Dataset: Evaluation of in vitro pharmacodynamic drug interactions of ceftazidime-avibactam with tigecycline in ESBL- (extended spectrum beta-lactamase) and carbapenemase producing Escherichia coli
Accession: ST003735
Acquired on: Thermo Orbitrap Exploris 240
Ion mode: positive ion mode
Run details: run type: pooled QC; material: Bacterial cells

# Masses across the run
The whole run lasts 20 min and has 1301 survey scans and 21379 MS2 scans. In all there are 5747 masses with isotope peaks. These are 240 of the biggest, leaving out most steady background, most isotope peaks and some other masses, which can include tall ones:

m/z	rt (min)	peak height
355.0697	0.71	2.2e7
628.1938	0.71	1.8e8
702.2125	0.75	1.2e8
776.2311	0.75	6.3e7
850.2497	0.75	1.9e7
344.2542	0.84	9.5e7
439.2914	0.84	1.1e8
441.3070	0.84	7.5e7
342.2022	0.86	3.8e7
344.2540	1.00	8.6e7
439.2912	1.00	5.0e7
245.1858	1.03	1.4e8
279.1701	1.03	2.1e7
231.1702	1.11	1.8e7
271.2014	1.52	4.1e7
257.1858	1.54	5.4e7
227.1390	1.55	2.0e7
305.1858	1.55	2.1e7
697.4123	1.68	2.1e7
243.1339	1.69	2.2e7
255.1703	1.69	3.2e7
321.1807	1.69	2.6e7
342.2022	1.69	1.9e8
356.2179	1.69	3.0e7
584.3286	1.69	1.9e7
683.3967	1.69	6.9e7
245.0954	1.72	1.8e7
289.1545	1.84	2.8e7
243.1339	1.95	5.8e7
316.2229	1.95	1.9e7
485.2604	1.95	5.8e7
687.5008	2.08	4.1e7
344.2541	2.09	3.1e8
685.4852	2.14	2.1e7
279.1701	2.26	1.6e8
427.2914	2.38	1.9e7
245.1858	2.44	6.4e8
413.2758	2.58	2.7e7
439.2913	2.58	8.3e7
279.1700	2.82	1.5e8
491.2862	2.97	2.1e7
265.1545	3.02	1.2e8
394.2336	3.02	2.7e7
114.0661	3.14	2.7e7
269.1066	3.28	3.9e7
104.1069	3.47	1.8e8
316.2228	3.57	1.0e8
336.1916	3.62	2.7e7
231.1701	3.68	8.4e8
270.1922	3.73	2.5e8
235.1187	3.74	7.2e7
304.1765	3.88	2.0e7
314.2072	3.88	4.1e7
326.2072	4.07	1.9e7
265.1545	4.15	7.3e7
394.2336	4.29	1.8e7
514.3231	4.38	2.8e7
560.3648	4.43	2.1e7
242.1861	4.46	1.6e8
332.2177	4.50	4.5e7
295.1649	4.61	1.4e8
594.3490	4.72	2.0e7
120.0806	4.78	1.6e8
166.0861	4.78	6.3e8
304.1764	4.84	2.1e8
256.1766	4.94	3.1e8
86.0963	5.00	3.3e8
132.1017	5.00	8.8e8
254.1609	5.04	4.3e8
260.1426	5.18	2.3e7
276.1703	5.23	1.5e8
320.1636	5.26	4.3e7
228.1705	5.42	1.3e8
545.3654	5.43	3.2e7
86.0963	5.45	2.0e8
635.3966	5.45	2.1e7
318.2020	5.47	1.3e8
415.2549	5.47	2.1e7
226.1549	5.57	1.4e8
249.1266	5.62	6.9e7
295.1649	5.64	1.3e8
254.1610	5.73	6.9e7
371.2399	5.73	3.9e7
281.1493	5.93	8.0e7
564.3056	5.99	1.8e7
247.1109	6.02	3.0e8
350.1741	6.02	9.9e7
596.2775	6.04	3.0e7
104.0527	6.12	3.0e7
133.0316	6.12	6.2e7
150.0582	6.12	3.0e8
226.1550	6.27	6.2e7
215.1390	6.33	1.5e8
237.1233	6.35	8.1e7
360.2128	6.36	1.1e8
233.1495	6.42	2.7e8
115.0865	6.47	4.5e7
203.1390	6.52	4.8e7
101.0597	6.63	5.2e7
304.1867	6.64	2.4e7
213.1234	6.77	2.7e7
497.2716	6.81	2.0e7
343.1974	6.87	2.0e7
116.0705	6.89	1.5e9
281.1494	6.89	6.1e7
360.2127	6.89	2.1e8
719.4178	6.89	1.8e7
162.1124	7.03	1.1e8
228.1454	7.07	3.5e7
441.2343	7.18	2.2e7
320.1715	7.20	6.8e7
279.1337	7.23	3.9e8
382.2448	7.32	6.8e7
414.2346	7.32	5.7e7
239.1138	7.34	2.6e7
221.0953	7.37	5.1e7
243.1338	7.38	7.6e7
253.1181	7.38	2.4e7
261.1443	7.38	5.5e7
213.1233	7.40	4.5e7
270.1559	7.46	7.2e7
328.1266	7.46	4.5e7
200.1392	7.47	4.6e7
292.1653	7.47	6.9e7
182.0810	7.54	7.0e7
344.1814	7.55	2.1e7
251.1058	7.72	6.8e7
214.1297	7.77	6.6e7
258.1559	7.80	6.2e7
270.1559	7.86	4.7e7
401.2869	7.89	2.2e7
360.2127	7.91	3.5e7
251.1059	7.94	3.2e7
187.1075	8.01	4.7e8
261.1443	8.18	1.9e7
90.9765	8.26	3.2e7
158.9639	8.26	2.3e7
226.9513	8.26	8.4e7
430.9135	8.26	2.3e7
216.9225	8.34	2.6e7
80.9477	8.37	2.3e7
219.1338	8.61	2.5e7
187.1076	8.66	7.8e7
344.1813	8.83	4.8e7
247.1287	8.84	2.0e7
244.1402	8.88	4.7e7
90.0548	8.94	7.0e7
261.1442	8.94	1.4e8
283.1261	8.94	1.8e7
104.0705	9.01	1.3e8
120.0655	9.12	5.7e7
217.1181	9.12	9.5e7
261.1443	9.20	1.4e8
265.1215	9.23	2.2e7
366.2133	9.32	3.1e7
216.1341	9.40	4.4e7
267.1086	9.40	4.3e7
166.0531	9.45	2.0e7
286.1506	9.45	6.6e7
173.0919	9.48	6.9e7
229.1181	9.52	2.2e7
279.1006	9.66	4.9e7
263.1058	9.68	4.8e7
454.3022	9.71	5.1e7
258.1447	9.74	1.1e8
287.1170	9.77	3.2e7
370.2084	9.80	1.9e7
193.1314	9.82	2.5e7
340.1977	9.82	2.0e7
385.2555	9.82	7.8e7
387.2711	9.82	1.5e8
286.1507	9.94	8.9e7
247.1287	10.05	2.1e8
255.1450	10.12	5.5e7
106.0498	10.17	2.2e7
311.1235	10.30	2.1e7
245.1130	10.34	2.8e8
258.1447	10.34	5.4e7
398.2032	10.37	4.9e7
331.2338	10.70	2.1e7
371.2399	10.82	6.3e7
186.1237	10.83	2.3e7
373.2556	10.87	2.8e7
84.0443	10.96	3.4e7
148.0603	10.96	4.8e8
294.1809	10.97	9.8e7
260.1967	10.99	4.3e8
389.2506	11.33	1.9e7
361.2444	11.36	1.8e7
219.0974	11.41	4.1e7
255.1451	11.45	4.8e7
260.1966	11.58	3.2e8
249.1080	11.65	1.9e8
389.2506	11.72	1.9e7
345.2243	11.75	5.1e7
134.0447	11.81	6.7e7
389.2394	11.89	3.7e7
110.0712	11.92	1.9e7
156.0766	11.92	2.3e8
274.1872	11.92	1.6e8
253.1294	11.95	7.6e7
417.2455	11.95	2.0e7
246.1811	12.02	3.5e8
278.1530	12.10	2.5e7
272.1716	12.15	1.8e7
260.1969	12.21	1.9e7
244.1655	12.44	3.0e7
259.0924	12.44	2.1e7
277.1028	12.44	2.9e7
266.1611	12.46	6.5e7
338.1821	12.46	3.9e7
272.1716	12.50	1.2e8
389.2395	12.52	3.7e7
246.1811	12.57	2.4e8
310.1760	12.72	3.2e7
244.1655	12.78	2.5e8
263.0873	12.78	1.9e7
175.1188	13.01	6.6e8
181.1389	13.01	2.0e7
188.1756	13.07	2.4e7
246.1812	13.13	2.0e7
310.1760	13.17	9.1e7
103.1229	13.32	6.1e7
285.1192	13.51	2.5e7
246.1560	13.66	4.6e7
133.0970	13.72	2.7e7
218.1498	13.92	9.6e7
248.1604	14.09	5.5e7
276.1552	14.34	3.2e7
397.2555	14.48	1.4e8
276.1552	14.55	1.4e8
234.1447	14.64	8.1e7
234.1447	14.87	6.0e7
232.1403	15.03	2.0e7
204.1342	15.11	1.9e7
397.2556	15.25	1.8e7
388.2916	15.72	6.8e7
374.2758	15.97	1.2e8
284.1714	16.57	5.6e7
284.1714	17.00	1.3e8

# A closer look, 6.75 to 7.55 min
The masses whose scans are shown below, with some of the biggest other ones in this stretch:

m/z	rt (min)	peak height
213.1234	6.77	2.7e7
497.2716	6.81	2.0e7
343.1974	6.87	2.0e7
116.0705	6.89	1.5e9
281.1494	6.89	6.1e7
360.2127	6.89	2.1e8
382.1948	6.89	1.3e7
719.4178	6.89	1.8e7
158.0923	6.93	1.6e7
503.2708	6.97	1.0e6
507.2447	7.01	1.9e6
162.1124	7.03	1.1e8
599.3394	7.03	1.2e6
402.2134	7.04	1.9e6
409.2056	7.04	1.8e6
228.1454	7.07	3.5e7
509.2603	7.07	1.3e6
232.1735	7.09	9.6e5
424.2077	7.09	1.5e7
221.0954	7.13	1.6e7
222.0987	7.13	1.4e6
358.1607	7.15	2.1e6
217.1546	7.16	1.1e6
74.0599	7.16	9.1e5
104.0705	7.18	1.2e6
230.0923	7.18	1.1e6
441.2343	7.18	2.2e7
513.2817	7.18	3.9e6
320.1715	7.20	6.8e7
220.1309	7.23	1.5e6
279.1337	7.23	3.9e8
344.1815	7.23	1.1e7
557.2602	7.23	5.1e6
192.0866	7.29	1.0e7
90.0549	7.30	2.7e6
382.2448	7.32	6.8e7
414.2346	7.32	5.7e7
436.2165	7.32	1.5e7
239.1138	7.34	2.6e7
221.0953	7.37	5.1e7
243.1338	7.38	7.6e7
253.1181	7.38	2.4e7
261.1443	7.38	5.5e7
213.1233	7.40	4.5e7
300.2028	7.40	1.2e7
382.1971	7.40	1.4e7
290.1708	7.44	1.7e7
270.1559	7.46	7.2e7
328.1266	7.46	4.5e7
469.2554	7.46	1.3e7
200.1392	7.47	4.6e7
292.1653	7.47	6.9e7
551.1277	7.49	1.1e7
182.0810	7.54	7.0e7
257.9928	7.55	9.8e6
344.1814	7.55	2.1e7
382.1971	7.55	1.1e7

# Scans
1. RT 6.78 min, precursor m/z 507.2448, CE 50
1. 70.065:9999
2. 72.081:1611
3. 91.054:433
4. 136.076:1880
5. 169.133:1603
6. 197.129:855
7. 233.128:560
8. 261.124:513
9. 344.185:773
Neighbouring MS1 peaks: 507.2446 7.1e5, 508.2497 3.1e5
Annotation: Likely formula C24H34N4O8 ([M+H]+, ion C24H35N4O8+). Estimated probability 1.00. Likely class: Polypeptides.
Peak formulas, by exact mass: m/z 70.065 C4H8N+ | m/z 72.081 C4H10N+ | m/z 91.054 C7H7+ | m/z 136.076 C8H10NO+ | m/z 169.133 C9H17N2O+ | m/z 197.129 C10H17N2O2+ | m/z 233.128 C13H17N2O2+ | m/z 344.185 C20H26NO4+ (C4H9N3O4 lost)
Ranked candidates for C24H34N4O8 [M+H]+: CC(C)C(NC(=O)C1CCCN1C(=O)C(N)Cc1ccc(O)cc1)C(=O)NC(CCC(=O)O)C(=O)O (in silico): 0.21 | something else: 0.79

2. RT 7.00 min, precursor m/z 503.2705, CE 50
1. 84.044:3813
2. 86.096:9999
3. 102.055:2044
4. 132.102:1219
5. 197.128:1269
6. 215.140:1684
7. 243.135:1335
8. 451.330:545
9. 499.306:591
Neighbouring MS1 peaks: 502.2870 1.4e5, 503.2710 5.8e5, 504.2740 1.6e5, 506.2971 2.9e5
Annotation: Likely formula C22H38N4O9 ([M+H]+, ion C22H39N4O9+). Estimated probability 0.99. Likely class: Polypeptides.
Peak formulas, by exact mass: m/z 84.044 C4H6NO+ | m/z 86.096 C5H12N+ | m/z 102.055 C4H8NO2+ | m/z 132.102 C6H14NO2+ | m/z 197.128 C10H17N2O2+ | m/z 243.135 C11H19N2O4+

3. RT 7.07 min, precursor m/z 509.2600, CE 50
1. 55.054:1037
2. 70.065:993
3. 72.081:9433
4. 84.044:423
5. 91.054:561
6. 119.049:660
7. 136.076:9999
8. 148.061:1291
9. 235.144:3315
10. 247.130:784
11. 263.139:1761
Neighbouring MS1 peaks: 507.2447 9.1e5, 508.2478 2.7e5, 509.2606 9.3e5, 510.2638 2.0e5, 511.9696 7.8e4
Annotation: Likely formula C24H36N4O8 ([M+H]+, ion C24H37N4O8+). Estimated probability 0.99. Likely class: Polypeptides.
Peak formulas, by exact mass: m/z 55.054 C4H7+ | m/z 70.065 C4H8N+ | m/z 72.081 C4H10N+ | m/z 84.044 C4H6NO+ | m/z 91.054 C7H7+ | m/z 119.049 C8H7O+ | m/z 136.076 C8H10NO+ | m/z 148.061 C5H10NO4+ | m/z 235.144 C13H19N2O2+ | m/z 263.139 C14H19N2O3+
Ranked candidates for C24H36N4O8 [M+H]+: CC(C)C(NC(=O)C(N)Cc1ccc(O)cc1)C(=O)NC(C(=O)NC(CCC(=O)O)C(=O)O)C(C)C (in silico): 0.08 | CC(C)C(N)C(=O)NC(Cc1ccc(O)cc1)C(=O)NC(C(=O)NC(CCC(=O)O)C(=O)O)C(C)C (in silico): 0.04 | something else: 0.88

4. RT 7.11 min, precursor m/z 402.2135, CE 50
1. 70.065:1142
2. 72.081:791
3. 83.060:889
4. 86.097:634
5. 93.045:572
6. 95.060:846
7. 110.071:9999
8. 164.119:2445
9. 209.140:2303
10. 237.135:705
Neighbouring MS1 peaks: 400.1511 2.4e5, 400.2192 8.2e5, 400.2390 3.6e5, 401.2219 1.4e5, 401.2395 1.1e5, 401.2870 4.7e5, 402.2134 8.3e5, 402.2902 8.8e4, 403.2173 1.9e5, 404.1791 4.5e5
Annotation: Likely CC(C)C(NC(=O)C(N)Cc1cnc[nH]1)C(=O)NC(Cc1ccccc1)C(=O)O or a close isomer (C20H27N5O4, [M+H]+). Estimated probability 0.76. Likely class: Polypeptides.
Peak formulas, by exact mass: m/z 70.065 C4H8N+ | m/z 72.081 C4H10N+ | m/z 83.060 C4H7N2+ | m/z 86.097 C5H12N+ | m/z 93.045 C5H5N2+ | m/z 95.060 C5H7N2+ | m/z 110.071 C5H8N3+ | m/z 164.119 C9H14N3+ | m/z 209.140 C10H17N4O+ (C10H11NO3 lost) | m/z 237.135 C11H17N4O2+ (C9H11NO2 lost)

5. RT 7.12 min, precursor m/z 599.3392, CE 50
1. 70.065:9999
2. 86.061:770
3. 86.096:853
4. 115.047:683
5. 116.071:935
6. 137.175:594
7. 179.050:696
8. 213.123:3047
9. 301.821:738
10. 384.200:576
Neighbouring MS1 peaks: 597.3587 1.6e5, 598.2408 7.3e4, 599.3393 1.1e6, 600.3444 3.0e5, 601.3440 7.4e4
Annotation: Low-mass fragments fit 116.071 C5H10NO2+, 86.096 C5H12N+, 70.065 C4H8N+. Commonly read as 70.065 (proline immonium), though other structures fit.

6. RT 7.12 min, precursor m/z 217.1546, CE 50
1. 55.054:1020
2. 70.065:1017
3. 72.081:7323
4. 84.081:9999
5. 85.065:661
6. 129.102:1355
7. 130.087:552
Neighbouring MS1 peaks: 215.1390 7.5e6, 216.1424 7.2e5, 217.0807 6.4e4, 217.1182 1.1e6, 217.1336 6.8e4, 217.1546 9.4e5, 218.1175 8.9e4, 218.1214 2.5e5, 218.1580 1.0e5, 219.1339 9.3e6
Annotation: Likely formula C10H20N2O3 ([M+H]+, ion C10H21N2O3+). Estimated probability 0.84. The spectrum may be mixed.
Peak formulas, by exact mass: m/z 55.054 C4H7+ (C6H14N2O3 lost) | m/z 70.065 C4H8N+ (C6H13NO3 lost) | m/z 72.081 C4H10N+ (C6H11NO3 lost) | m/z 84.081 C5H10N+ (C5H11NO3 lost) | m/z 85.065 C5H9O+ (C5H12N2O2 lost) | m/z 129.102 C6H13N2O+ (C4H8O2 lost) | m/z 130.087 C6H12NO2+ (C4H9NO lost)
Ranked candidates for C10H20N2O3 [M+H]+: Valylvaline, CC(C)C(N)C(=O)NC(C(=O)O)C(C)C: 0.12 | something else: 0.88

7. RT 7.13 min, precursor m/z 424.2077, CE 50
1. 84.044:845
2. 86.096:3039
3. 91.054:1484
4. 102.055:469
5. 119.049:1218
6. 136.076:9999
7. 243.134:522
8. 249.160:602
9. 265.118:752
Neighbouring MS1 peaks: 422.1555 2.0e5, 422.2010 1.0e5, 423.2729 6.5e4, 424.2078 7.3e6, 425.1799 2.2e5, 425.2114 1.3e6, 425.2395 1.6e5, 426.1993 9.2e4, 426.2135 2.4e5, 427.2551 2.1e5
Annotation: Tentatively Tyr-Ile-Glu, CCC(C)C(NC(=O)C(N)Cc1ccc(O)cc1)C(=O)NC(CCC(=O)O)C(=O)O or a related isomer (C20H29N3O7, [M+H]+). Estimated probability 0.53. Likely class: Polypeptides.
Peak formulas, by exact mass: m/z 84.044 C4H6NO+ | m/z 86.096 C5H12N+ | m/z 91.054 C7H7+ | m/z 102.055 C4H8NO2+ | m/z 119.049 C8H7O+ | m/z 136.076 C8H10NO+ | m/z 243.134 C11H19N2O4+ (C9H11NO3 lost) | m/z 249.160 C14H21N2O2+ (C6H9NO5 lost) | m/z 265.118 C13H17N2O4+ (C7H13NO3 lost)

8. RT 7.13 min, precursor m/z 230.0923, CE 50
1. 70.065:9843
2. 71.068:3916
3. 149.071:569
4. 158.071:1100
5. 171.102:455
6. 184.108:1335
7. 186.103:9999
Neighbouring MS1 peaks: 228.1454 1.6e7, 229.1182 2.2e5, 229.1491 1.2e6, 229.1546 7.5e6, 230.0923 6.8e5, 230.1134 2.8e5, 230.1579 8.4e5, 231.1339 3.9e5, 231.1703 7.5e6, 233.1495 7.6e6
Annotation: Tentative composition C12H12N3O2+. Estimated probability 0.55. The spectrum may be mixed.
Peak formulas, by exact mass: m/z 70.065 C4H8N+ (C8H4N2O2 lost) | m/z 149.071 C8H9N2O+ (C4H3NO lost) | m/z 158.071 C9H8N3+ (C3H4O2 lost) | m/z 186.103 C11H12N3+ (CO2 lost)

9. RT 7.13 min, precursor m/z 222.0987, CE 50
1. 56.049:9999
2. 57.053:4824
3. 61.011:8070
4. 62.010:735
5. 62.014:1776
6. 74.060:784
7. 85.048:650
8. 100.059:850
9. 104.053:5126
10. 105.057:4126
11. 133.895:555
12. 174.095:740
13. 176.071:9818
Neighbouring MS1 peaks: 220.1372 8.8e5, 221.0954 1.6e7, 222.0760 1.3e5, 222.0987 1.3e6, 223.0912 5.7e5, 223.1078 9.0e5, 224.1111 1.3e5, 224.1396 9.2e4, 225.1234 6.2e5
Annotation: Likely formula C8H16N2O3S ([M+H]+, ion C8H17N2O3S+). Estimated probability 0.93. Likely class: Carboxylic acids and derivatives. The selected precursor is its M+1 isotope peak.

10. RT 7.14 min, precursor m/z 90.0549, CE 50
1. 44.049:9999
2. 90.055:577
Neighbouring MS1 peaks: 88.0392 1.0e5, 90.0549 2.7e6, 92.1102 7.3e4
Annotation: Tentatively Alanine, CC(N)C(=O)O (C3H7NO2, [M+H]+). Estimated probability 0.51. Likely class: Carboxylic acids and derivatives.
Peak formulas, by exact mass: m/z 44.049 C2H6N+ (CH2O2 lost) | m/z 90.055 C3H8NO2+ (precursor)
Ranked candidates for C3H7NO2 [M+H]+: Alanine, CC(N)C(=O)O: 0.51 | Sarcosine, CNCC(=O)O: 0.13 | something else: 0.36

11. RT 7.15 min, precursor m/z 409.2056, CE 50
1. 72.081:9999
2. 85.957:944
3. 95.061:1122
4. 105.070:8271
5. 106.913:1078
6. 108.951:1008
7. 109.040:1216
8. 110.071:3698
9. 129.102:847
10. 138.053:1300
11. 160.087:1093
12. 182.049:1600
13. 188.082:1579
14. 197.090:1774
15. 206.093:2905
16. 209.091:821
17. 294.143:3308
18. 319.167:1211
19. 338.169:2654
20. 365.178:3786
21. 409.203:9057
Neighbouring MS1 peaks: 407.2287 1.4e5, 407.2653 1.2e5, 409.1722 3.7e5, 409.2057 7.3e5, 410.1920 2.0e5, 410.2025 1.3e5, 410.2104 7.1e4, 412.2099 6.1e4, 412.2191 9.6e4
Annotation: Likely formula C17H30N4O6 ([M+Na]+, ion C17H30N4NaO6+). Estimated probability 0.89.
Peak formulas, by exact mass: m/z 72.081 C4H10N+ | m/z 95.061 C5H7N2+ | m/z 105.070 C8H9+ | m/z 109.040 C5H5N2O+ | m/z 110.071 C5H8N3+ | m/z 129.102 C6H13N2O+ | m/z 138.053 C5H9NNaO2+ | m/z 160.087 C9H10N3+ | m/z 188.082 C10H10N3O+ | m/z 197.090 C7H14N2NaO3+ | m/z 206.093 C10H12N3O2+ | m/z 209.091 C10H13N2O3+ | m/z 294.143 C12H21N3NaO4+ (C5H9NO2 lost) | m/z 338.169 C14H25N3NaO5+ (C3H5NO lost) | m/z 409.203 C17H30N4NaO6+ (precursor)

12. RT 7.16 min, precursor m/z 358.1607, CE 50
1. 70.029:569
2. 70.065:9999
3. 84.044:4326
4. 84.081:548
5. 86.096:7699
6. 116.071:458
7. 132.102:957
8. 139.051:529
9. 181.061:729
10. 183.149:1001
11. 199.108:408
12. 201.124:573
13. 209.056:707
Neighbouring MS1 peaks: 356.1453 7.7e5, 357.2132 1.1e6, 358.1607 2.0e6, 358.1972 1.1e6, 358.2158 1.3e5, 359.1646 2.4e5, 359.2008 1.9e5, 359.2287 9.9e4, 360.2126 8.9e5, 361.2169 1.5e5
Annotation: Likely formula C15H23N3O7 ([M+H]+, ion C15H24N3O7+). Estimated probability 0.88.
Peak formulas, by exact mass: m/z 70.029 C3H4NO+ | m/z 70.065 C4H8N+ | m/z 84.044 C4H6NO+ | m/z 84.081 C5H10N+ | m/z 86.096 C5H12N+ | m/z 116.071 C5H10NO2+ | m/z 132.102 C6H14NO2+ | m/z 139.051 C6H7N2O2+ | m/z 181.061 C8H9N2O3+ (C7H15NO4 lost) | m/z 183.149 C10H19N2O+ (C5H5NO6 lost) | m/z 199.108 C9H15N2O3+ (C6H9NO4 lost) | m/z 209.056 C9H9N2O4+ (C6H15NO3 lost)
Ranked candidates for C15H23N3O7 [M+H]+: CCC(C)C(NC(=O)C(CC(=O)O)NC(=O)C1CCC(=O)N1)C(=O)O (in silico): 0.14 | something else: 0.86

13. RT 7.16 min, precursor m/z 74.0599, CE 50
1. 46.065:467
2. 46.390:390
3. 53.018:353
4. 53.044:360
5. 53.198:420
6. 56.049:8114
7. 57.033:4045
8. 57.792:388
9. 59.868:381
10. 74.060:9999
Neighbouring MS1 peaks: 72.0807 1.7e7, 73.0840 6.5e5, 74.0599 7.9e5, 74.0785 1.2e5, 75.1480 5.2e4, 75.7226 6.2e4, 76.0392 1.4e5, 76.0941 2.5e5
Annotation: Likely formula C3H7NO ([M+H]+, ion C3H8NO+). Estimated probability 0.89.
Peak formulas, by exact mass: m/z 46.065 C2H8N+ (CO lost) | m/z 56.049 C3H6N+ (H2O lost) | m/z 57.033 C3H5O+ (NH3 lost) | m/z 74.060 C3H8NO+ (precursor)
Ranked candidates for C3H7NO [M+H]+: Aminoacetone, CC(=O)CN: 0.39 | Propanamide, CCC(N)=O: 0.09 | 2-aminoprop-2-en-1-ol, C=C(N)CO: 0.03 | something else: 0.49

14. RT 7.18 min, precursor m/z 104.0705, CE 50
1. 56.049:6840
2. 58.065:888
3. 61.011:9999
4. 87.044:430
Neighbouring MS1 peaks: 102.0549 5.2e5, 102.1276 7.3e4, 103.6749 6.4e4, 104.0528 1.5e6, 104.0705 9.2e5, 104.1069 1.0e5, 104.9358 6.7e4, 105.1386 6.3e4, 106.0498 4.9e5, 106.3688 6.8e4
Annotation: Likely formula C4H9NO2 ([M+H]+, ion C4H10NO2+). Some main peaks are unassigned, so the spectrum may be mixed. The spectrum may be mixed.

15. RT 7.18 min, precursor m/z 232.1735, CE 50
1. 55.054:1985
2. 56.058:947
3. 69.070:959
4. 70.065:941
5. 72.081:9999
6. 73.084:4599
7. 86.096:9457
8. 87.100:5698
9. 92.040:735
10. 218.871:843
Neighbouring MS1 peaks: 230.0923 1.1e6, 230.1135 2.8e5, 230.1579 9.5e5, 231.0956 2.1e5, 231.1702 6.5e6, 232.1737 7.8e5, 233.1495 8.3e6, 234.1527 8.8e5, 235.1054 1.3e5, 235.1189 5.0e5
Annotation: Tentatively ValylIsoleucine, CCC(C)C(NC(=O)C(N)C(C)C)C(=O)O or a related isomer (C11H22N2O3, [M+H]+). Estimated probability 0.51. Likely class: Carboxylic acids and derivatives. The selected precursor is its M+1 isotope peak.

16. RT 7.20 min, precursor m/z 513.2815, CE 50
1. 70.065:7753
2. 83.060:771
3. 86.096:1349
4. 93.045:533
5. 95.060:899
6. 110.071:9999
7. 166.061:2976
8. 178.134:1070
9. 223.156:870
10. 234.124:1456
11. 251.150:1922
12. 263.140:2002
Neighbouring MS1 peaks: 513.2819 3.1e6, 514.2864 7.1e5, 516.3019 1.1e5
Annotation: Tentatively Angiotensin I/II (5-8), CCC(C)C(N)C(=O)NC(Cc1cnc[nH]1)C(=O)N1CCCC1C(=O)NC(Cc1ccccc1)C(=O)O or a related isomer (C26H36N6O5, [M+H]+). Estimated probability 0.55. Likely class: Polypeptides.
Peak formulas, by exact mass: m/z 70.065 C4H8N+ | m/z 83.060 C4H7N2+ | m/z 86.096 C5H12N+ | m/z 93.045 C5H5N2+ | m/z 95.060 C5H7N2+ | m/z 110.071 C5H8N3+ | m/z 166.061 C7H8N3O2+ | m/z 178.134 C10H16N3+ | m/z 223.156 C11H19N4O+ | m/z 234.124 C12H16N3O2+ | m/z 251.150 C12H19N4O2+ | m/z 263.140 C14H19N2O3+

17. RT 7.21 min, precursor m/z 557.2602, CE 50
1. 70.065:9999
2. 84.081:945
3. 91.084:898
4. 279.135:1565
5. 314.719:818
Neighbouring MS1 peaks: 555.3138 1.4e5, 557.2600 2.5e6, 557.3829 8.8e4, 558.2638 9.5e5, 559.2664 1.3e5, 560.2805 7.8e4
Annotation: Tentative composition C28H37N4O8+. Estimated probability 0.82. Likely class: Carboxylic acids and derivatives.
Peak formulas, by exact mass: m/z 70.065 C4H8N+ | m/z 84.081 C5H10N+ | m/z 279.135 C14H19N2O4+

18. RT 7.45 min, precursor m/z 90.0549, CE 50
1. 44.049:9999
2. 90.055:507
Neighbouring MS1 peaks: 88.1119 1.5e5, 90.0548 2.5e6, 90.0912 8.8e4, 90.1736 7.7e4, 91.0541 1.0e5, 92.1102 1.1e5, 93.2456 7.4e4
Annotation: Likely formula C3H7NO2 ([M+H]+, ion C3H8NO2+). Estimated probability 0.84.
Peak formulas, by exact mass: m/z 44.049 C2H6N+ (CH2O2 lost) | m/z 90.055 C3H8NO2+ (precursor)
Ranked candidates for C3H7NO2 [M+H]+: Sarcosine, CNCC(=O)O: 0.37 | something else: 0.63

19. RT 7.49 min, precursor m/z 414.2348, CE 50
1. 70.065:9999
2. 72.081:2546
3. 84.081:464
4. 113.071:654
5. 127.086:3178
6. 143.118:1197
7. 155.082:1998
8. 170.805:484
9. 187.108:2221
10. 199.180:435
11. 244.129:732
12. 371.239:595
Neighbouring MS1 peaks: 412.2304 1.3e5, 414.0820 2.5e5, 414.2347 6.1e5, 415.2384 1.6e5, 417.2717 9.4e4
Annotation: Tentatively CC(N)C(=O)NC(C(=O)NCC(=O)N1CCCC1C(=O)NC(C)C(=O)O)C(C)C or a related isomer (C18H31N5O6, [M+H]+). Estimated probability 0.51. Likely class: Polypeptides.
Peak formulas, by exact mass: m/z 70.065 C4H8N+ | m/z 72.081 C4H10N+ | m/z 84.081 C5H10N+ | m/z 113.071 C5H9N2O+ | m/z 127.086 C6H11N2O+ | m/z 143.118 C7H15N2O+ | m/z 155.082 C7H11N2O2+ | m/z 187.108 C8H15N2O3+ | m/z 199.180 C11H23N2O+ | m/z 244.129 C10H18N3O4+ (C8H14N2O2 lost)
Ranked candidates for C18H31N5O6 [M+H]+: CC(N)C(=O)NC(C(=O)NCC(=O)N1CCCC1C(=O)NC(C)C(=O)O)C(C)C: 0.39 | CC(NC(=O)C1CCCN1C(=O)CNC(=O)C(C)NC(=O)C(N)C(C)C)C(=O)O (in silico): 0.03 | something else: 0.58

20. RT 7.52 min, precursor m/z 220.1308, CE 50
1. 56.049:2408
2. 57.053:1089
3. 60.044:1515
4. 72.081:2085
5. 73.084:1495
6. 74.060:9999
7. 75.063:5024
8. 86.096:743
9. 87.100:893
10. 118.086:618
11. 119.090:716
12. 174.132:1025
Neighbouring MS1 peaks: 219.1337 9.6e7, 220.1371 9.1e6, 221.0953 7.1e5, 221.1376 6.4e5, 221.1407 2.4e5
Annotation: Low-mass fragments fit 118.086 C5H12NO2+, 86.096 C5H12N+, 74.060 C3H8NO+, 72.081 C4H10N+, 60.044 C2H6NO+, 56.049 C3H6N+. The spectrum may be mixed.

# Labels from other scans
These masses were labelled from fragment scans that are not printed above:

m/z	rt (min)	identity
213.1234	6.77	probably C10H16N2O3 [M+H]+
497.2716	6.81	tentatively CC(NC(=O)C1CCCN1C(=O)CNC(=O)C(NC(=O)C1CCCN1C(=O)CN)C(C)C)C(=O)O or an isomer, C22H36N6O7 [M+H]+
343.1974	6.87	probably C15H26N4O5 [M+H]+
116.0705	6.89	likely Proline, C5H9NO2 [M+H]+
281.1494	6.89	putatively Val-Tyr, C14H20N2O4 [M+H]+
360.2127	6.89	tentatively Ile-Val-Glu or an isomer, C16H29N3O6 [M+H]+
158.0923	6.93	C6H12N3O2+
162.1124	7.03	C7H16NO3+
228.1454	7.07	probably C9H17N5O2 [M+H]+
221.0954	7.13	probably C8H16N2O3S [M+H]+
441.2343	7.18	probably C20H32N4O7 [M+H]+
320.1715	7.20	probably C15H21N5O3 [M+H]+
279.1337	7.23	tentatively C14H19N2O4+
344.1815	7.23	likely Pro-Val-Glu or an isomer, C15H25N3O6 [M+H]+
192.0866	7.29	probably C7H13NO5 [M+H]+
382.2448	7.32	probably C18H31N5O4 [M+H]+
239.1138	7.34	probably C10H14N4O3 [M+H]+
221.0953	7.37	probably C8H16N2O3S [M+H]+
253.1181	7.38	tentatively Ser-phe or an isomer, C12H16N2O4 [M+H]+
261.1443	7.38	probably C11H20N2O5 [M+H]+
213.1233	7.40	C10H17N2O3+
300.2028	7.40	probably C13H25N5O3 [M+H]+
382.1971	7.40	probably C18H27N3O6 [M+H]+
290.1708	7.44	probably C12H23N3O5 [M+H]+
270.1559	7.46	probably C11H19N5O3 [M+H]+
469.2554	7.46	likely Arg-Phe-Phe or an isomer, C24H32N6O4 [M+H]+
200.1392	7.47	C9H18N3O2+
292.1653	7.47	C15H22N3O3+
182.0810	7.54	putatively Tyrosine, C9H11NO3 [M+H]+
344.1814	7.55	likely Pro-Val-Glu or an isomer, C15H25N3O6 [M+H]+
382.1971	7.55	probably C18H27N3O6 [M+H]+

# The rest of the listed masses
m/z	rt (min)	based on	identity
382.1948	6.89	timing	probably [M+Na]+ of the molecule that gives 360.2127 (tentatively Ile-Val-Glu or an isomer)
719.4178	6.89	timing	probably [2M+H]+ of the molecule that gives 360.2127 (tentatively Ile-Val-Glu or an isomer)
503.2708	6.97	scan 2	probably C22H38N4O9 [M+H]+
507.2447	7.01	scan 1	probably C24H34N4O8 [M+H]+
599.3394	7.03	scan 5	no label
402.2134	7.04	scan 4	likely CC(C)C(NC(=O)C(N)Cc1cnc[nH]1)C(=O)NC(Cc1ccccc1)C(=O)O or an isomer, C20H27N5O4 [M+H]+
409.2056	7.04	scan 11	probably C17H30N4O6 [M+Na]+
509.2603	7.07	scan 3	probably C24H36N4O8 [M+H]+
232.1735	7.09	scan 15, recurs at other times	perhaps an isotope peak of C11H23N2O3+ (perhaps background, or a peak's tail)
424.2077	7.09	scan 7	tentatively Tyr-Ile-Glu or an isomer, C20H29N3O7 [M+H]+
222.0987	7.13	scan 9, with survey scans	probably an isotope peak of 221.0954
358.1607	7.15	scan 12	probably C15H23N3O7 [M+H]+
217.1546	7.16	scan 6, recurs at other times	probably C10H20N2O3 [M+H]+ (the spectrum may be mixed) (perhaps background, or a peak's tail)
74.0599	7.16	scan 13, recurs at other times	probably C3H7NO [M+H]+ (perhaps background, or a peak's tail)
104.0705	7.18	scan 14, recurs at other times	probably C4H9NO2 [M+H]+ (the spectrum may be mixed) (perhaps background, or a peak's tail)
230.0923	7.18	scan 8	tentatively C12H12N3O2+ (the spectrum may be mixed)
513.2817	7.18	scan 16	tentatively Angiotensin I/II (5-8) or an isomer, C26H36N6O5 [M+H]+
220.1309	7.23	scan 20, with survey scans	probably an isotope peak of 219.1338
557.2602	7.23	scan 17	tentatively C28H37N4O8+
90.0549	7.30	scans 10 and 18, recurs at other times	tentatively Alanine, C3H7NO2 [M+H]+ (perhaps background, or a peak's tail)
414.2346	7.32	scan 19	tentatively CC(N)C(=O)NC(C(=O)NCC(=O)N1CCCC1C(=O)NC(C)C(=O)O)C(C)C or an isomer, C18H31N5O6 [M+H]+
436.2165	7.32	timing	probably [M+Na]+ of the molecule that gives 414.2346 (C18H31N5O6)
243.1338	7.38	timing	probably [M+H-H2O]+ of the molecule that gives 261.1443 (C11H20N2O5)
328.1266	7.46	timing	probably [M+K]+ of the molecule that gives 290.1708 (C12H23N3O5)
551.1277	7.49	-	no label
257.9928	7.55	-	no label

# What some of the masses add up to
- At 6.89 min, 3 masses probably come from one molecule, tentatively Ile-Val-Glu or an isomer (C16H29N3O6): 360.2127 [M+H]+, 382.1948 [M+Na]+ and 719.4178 [2M+H]+.
- At 7.32 min, 2 masses probably come from one molecule, tentatively CC(N)C(=O)NC(C(=O)NCC(=O)N1CCCC1C(=O)NC(C)C(=O)O)C(C)C or an isomer (C18H31N5O6): 414.2346 [M+H]+ and 436.2165 [M+Na]+.
- At 7.38 min, 2 masses probably come from one molecule, C11H20N2O5: 261.1443 [M+H]+ and 243.1338 [M+H-H2O]+.
- At 7.44 min, 2 masses probably come from one molecule, C12H23N3O5: 290.1708 [M+H]+ and 328.1266 [M+K]+.